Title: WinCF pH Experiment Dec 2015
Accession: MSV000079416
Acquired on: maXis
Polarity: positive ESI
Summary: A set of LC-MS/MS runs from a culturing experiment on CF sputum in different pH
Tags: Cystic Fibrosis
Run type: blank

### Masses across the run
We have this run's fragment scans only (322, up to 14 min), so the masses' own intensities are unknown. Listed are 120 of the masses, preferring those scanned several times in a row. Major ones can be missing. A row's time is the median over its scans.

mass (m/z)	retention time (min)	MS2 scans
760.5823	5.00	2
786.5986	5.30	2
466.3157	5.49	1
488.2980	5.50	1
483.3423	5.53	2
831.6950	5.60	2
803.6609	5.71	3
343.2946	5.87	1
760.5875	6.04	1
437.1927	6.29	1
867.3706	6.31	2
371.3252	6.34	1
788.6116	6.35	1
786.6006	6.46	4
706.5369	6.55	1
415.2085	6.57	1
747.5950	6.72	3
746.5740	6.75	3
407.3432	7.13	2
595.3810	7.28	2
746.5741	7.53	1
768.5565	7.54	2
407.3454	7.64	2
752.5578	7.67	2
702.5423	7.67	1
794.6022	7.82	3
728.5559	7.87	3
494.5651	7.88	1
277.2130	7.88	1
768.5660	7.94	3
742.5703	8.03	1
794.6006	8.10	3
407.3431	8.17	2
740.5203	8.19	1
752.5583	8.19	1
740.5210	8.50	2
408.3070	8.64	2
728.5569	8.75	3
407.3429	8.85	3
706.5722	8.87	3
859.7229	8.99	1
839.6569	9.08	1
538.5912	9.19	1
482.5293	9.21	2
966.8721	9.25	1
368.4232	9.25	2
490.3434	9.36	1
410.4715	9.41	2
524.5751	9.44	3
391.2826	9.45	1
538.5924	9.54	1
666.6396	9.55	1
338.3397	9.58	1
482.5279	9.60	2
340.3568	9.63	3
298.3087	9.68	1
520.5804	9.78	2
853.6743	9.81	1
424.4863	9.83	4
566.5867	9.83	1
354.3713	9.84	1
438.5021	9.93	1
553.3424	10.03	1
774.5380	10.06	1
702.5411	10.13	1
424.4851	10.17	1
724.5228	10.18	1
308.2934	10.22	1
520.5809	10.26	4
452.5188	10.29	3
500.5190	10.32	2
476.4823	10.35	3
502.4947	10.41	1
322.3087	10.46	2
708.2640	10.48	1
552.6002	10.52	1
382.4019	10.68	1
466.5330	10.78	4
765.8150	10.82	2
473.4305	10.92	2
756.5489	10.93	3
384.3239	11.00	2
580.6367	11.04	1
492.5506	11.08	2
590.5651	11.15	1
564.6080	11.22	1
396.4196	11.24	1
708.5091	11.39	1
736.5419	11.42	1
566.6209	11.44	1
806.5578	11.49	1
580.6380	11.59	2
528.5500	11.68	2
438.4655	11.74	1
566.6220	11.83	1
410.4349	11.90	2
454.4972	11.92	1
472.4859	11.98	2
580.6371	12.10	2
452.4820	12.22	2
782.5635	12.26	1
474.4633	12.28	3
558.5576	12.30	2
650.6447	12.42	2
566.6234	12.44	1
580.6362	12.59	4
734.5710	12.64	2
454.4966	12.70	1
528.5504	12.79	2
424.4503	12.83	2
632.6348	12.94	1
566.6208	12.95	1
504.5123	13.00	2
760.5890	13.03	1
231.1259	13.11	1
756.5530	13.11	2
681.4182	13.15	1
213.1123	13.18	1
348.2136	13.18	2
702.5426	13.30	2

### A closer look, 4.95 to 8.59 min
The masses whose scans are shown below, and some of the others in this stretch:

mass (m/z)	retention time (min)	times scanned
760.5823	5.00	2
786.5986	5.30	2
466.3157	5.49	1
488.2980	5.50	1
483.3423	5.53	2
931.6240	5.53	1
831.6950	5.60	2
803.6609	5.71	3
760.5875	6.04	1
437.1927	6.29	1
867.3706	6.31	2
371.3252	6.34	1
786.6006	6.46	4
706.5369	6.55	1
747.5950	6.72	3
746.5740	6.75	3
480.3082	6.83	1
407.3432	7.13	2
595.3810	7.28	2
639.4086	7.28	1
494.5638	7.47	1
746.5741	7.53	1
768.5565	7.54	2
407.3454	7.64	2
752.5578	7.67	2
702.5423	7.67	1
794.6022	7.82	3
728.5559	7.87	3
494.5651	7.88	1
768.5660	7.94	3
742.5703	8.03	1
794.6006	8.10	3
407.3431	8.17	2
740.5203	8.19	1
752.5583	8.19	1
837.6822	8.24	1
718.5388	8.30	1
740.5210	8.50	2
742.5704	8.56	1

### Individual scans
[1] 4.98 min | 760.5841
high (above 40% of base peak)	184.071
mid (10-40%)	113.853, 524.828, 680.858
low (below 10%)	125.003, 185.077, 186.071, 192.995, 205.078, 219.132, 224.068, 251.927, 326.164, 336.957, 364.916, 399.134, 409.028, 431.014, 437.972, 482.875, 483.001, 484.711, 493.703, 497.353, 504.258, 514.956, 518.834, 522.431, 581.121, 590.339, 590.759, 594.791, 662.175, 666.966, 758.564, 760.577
PC 34:1, C42H82NO8P, [M+H]+; phosphatidylcholine by its class-specific fragments.
Peak assignments:
m/z 224.068 C7H15NO5P+
m/z 760.577 precursor

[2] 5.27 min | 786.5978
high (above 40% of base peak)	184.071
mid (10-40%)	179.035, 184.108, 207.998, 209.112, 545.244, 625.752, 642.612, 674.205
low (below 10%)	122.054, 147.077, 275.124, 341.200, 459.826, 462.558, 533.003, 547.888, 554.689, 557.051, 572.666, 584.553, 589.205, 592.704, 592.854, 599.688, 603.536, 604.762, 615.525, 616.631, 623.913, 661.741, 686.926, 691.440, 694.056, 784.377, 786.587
[M+H]+ of PC 36:2, C44H84NO8P (rule-based lipid annotation).
Peak assignments:
m/z 184.108 C6H19NO3P+
m/z 275.124 C9H24O7P+

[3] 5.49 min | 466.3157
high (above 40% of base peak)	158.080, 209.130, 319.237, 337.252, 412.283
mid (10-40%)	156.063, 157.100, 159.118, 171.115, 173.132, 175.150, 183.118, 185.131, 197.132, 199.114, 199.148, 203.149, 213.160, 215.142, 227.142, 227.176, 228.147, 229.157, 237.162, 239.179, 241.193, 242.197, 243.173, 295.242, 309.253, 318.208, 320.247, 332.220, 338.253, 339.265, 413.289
Likely glycocholic acid, CC(CCC(=O)NCC(=O)O)C1CCC2C3C(O)CC4CC(O)CCC4(C)C3CC(O)C12C (C26H43NO6, [M+H]+). Confidence 0.86. Class: Steroids and steroid derivatives.
Peak assignments:
m/z 157.100 C12H13+
m/z 158.080 C7H12NO3+
m/z 171.115 C13H15+
m/z 173.132 C13H17+
m/z 185.131 C14H17+
m/z 197.132 C15H17+
m/z 199.148 C15H19+
m/z 209.130 C16H17+
m/z 215.142 C15H19O+
m/z 227.142 C16H19O+
m/z 229.157 C16H21O+
m/z 237.162 C18H21+
m/z 239.179 C18H23+
m/z 241.193 C18H25+
m/z 243.173 C17H23O+
m/z 320.247 C24H32+•
m/z 332.220 C20H30NO3+
m/z 337.252 C24H33O+
m/z 339.265 C24H35O+
m/z 412.283 C26H38NO3+
m/z 413.289 C23H41O6+
Possible structures for C26H43NO6 [M+H]+ (probability):
86% glycocholic acid, CC(CCC(=O)NCC(=O)O)C1CCC2C3C(O)CC4CC(O)CCC4(C)C3CC(O)C12C
14% none of these

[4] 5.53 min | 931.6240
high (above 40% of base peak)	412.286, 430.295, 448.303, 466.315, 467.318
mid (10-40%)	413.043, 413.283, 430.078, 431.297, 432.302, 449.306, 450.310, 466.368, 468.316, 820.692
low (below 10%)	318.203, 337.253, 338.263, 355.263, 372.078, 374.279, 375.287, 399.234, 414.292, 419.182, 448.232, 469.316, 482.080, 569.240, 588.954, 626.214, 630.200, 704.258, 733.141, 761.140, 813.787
Comes out with scan 3, and the two masses fit one molecule, C26H43NO6, as [M+H]+ there and [2M+H]+ here. The ion is then C52H87N2O12+.
Peak assignments:
m/z 318.203 C19H28NO3+
m/z 337.253 C24H33O+
m/z 355.263 C24H35O2+
m/z 375.287 C24H39O3+
m/z 430.295 C26H40NO4+
m/z 448.232 C24H34NO7+
m/z 448.303 C26H42NO5+
m/z 466.315 C26H44NO6+
m/z 466.368 C31H48NO2+
m/z 467.318 C23H47O9+
m/z 468.316 C22H46NO9+
m/z 469.316 C26H45O7+

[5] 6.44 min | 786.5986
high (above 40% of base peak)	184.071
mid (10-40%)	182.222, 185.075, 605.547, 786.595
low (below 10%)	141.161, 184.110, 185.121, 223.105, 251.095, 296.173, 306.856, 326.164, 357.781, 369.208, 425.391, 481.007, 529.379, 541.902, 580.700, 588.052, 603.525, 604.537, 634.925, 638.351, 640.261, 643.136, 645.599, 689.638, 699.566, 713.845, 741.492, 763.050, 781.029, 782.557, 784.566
Fragments are those of a phosphatidylcholine. Mass fits PC 36:2, C44H84NO8P, as [M+H]+. Sum composition; the individual chains are not resolved.
Peak assignments:
m/z 184.110 C13H14N+
m/z 604.537 C35H75NO4P+
m/z 605.547 C39H73O4+
m/z 699.566 C41H80O6P+
m/z 786.595 precursor

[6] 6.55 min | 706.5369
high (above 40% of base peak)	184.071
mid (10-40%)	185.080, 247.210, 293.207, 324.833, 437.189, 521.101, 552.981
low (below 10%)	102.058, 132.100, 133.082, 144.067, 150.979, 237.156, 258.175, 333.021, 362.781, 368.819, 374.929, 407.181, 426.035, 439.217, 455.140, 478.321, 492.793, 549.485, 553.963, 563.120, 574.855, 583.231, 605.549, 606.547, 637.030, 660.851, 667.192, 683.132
phosphatidylcholine; PC 30:0; C38H76NO8P; [M+H]+.
Peak assignments:
m/z 150.979 C3H4O5P+
m/z 185.080 C9H13O4+
m/z 549.485 C35H65O4+
m/z 606.547 C38H72NO4+

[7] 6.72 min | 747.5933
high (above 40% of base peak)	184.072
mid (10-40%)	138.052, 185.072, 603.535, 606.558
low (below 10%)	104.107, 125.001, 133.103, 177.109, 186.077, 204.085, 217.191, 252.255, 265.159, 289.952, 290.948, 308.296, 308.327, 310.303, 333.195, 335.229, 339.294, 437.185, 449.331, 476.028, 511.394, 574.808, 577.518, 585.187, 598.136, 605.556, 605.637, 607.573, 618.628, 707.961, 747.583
Ion formula probably C41H84N2O7P+.
Peak assignments:
m/z 104.107 C5H14NO+
m/z 217.191 C11H25N2O2+
m/z 265.159 C19H21O+
m/z 577.518 C37H69O4+
m/z 605.556 C38H73N2O3+
m/z 606.558 C35H77NO4P+
m/z 607.573 C38H75N2O3+

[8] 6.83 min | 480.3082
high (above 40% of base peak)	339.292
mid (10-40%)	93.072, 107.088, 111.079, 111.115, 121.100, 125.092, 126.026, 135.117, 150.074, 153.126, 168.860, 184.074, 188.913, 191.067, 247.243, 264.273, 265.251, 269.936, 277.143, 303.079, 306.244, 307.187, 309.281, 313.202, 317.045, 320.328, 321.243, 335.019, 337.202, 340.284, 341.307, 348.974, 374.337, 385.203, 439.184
Ion formula C23H47NO7P+; adduct and structure open. A better scan would help confirm this.

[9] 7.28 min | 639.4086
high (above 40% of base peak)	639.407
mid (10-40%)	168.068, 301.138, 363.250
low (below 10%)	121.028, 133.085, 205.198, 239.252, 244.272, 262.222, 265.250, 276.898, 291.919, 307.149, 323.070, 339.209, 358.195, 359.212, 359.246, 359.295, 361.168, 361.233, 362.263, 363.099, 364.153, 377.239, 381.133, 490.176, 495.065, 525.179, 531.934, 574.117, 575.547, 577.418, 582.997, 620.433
Ion formula probably C33H60NaO10+. Another ion of the same compound would help confirm this.

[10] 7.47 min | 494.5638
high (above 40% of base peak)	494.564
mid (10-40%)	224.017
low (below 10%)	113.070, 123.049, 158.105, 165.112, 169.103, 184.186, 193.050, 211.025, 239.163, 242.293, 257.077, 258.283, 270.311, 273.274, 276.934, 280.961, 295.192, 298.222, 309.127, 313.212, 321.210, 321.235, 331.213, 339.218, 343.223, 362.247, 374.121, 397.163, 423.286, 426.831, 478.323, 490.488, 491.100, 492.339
Ion formula probably C34H72N+. A better scan would help confirm this.

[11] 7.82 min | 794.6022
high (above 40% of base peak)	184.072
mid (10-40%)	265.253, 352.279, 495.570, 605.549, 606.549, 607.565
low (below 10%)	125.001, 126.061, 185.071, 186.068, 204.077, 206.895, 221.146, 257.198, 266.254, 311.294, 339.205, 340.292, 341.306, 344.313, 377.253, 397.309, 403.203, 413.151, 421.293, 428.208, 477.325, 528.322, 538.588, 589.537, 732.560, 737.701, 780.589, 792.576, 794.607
Lipid: PC O-38:5 (C46H84NO7P, [M+H]+).
Peak assignments:
m/z 204.077 C8H15NO3P+
m/z 265.253 C18H33O+
m/z 311.294 C20H39O2+
m/z 339.205 C19H32O3P+
m/z 344.313 C20H42NO3+
m/z 397.309 C27H41O2+
m/z 538.588 C36H76NO+
m/z 605.549 C39H73O4+
m/z 607.565 C39H75O4+
m/z 780.589 C45H83NO7P+
m/z 794.607 precursor

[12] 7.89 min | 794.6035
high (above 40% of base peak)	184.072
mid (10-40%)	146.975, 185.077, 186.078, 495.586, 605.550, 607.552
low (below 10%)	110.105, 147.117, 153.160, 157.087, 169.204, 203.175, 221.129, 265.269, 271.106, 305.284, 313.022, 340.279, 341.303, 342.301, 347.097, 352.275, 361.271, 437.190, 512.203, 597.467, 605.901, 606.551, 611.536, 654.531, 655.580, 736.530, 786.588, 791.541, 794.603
[M+H]+ of PC O-38:5, C46H84NO7P (rule-based lipid annotation).
Peak assignments:
m/z 147.117 C11H15+
m/z 221.129 C10H22O3P+
m/z 305.284 C21H37O+
m/z 341.303 C21H41O3+
m/z 342.301 C20H40NO3+
m/z 361.271 C23H37O3+
m/z 605.550 C39H73O4+
m/z 611.536 C41H71O3+
m/z 794.603 precursor

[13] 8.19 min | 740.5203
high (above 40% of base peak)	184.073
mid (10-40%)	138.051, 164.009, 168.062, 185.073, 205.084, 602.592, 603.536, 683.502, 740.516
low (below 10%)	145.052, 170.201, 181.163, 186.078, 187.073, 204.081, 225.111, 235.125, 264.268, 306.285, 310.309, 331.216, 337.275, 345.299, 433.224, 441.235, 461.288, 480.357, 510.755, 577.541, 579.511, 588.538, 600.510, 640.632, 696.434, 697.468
Ion formula probably C41H75NO8P+. Confidence 0.74. Class: Glycerophospholipids.
Peak assignments:
m/z 187.073 C5H16O5P+
m/z 204.081 C15H10N+
m/z 225.111 C12H17O4+
m/z 264.268 C18H34N+
m/z 310.309 C20H40NO+
m/z 345.299 C20H41O4+
m/z 480.357 C28H51NO3P+
m/z 600.510 C35H71NO4P+
m/z 603.536 C39H71O4+
m/z 683.502 C39H72O7P+
m/z 740.516 precursor

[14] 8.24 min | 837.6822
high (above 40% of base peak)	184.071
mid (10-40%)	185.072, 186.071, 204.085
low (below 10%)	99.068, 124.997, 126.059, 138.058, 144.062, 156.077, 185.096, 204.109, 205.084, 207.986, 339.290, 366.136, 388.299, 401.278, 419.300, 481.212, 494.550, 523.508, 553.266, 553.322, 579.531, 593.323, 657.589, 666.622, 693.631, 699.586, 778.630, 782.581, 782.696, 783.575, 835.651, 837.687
A weak lead: SM 44:4;O2, C49H93N2O6P, [M+H]+. Confidence 0.57.
Peak assignments:
m/z 124.997 C4HN2O3+
m/z 156.077 C4H15NO3P+
m/z 185.096 C13H13O+
m/z 205.084 C12H13O3+
m/z 388.299 C28H38N+
m/z 419.300 C21H44N2O4P+
m/z 837.687 precursor

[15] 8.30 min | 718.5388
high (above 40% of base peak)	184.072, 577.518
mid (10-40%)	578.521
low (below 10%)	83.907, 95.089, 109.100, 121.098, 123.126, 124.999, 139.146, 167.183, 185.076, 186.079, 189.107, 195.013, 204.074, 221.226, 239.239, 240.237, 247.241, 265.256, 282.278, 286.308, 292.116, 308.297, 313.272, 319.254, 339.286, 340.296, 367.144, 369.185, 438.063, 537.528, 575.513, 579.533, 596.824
Ion formula C39H77NO8P+; adduct and structure open. Confidence 1.00. Class: Glycerophospholipids.
Peak assignments:
m/z 282.278 C18H36NO+
m/z 339.286 C21H39O3+
m/z 577.518 C37H69O4+
m/z 579.533 C37H71O4+

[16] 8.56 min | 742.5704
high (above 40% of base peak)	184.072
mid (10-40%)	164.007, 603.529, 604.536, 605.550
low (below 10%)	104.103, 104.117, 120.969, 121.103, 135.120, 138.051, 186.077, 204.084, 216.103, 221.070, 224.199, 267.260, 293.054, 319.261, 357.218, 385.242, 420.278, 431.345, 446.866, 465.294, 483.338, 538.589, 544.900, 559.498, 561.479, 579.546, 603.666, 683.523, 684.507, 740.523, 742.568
[M+H]+ of PC O-34:3, C42H80NO7P (rule-based lipid annotation). Only the total of carbons and double bonds is known.
Peak assignments:
m/z 603.529 C39H71O4+
m/z 604.536 C35H75NO4P+
m/z 605.550 C39H73O4+
m/z 742.568 precursor

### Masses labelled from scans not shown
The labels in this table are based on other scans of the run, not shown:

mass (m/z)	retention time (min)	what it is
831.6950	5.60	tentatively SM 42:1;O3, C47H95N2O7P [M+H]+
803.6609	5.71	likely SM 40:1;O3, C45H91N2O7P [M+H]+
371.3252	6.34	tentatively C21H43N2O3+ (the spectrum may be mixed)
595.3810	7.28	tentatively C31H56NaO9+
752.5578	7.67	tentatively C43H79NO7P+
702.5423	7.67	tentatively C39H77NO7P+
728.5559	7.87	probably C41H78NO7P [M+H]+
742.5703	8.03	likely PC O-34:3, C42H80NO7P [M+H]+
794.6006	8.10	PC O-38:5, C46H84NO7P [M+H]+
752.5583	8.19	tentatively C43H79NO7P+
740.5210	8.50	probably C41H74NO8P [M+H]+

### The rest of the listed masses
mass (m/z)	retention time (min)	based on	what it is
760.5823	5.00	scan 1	PC 34:1, C42H82NO8P [M+H]+
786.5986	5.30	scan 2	PC 36:2, C44H84NO8P [M+H]+
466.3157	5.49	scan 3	likely glycocholic acid, C26H43NO6 [M+H]+
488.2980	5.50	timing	probably [M+Na]+ of the molecule that gives 466.3157 (likely glycocholic acid)
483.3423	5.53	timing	probably [M+NH4]+ of the molecule that gives 466.3157 (likely glycocholic acid)
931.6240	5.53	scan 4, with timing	probably [2M+H]+ of the molecule that gives 466.3157 (likely glycocholic acid)
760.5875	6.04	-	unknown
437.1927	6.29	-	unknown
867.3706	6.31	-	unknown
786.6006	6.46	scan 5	PC 36:2, C44H84NO8P [M+H]+
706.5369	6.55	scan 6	PC 30:0, C38H76NO8P [M+H]+
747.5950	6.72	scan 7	tentatively C41H84N2O7P+
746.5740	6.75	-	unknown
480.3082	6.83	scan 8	probably C23H47NO7P+
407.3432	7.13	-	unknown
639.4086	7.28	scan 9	tentatively C33H60NaO10+
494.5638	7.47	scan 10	tentatively C34H72N+
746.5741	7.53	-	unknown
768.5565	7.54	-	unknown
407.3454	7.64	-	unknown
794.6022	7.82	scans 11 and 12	PC O-38:5, C46H84NO7P [M+H]+
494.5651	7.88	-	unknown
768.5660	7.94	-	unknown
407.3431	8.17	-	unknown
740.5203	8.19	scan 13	tentatively C41H75NO8P+
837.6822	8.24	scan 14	tentatively SM 44:4;O2, C49H93N2O6P [M+H]+
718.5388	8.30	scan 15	C39H77NO8P+
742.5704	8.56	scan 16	PC O-34:3, C42H80NO7P [M+H]+

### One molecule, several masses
- At 5.49 min, 4 masses probably come from one molecule, likely glycocholic acid (C26H43NO6): 466.3157 [M+H]+, 488.2980 [M+Na]+, 483.3423 [M+NH4]+ and 931.6240 [2M+H]+.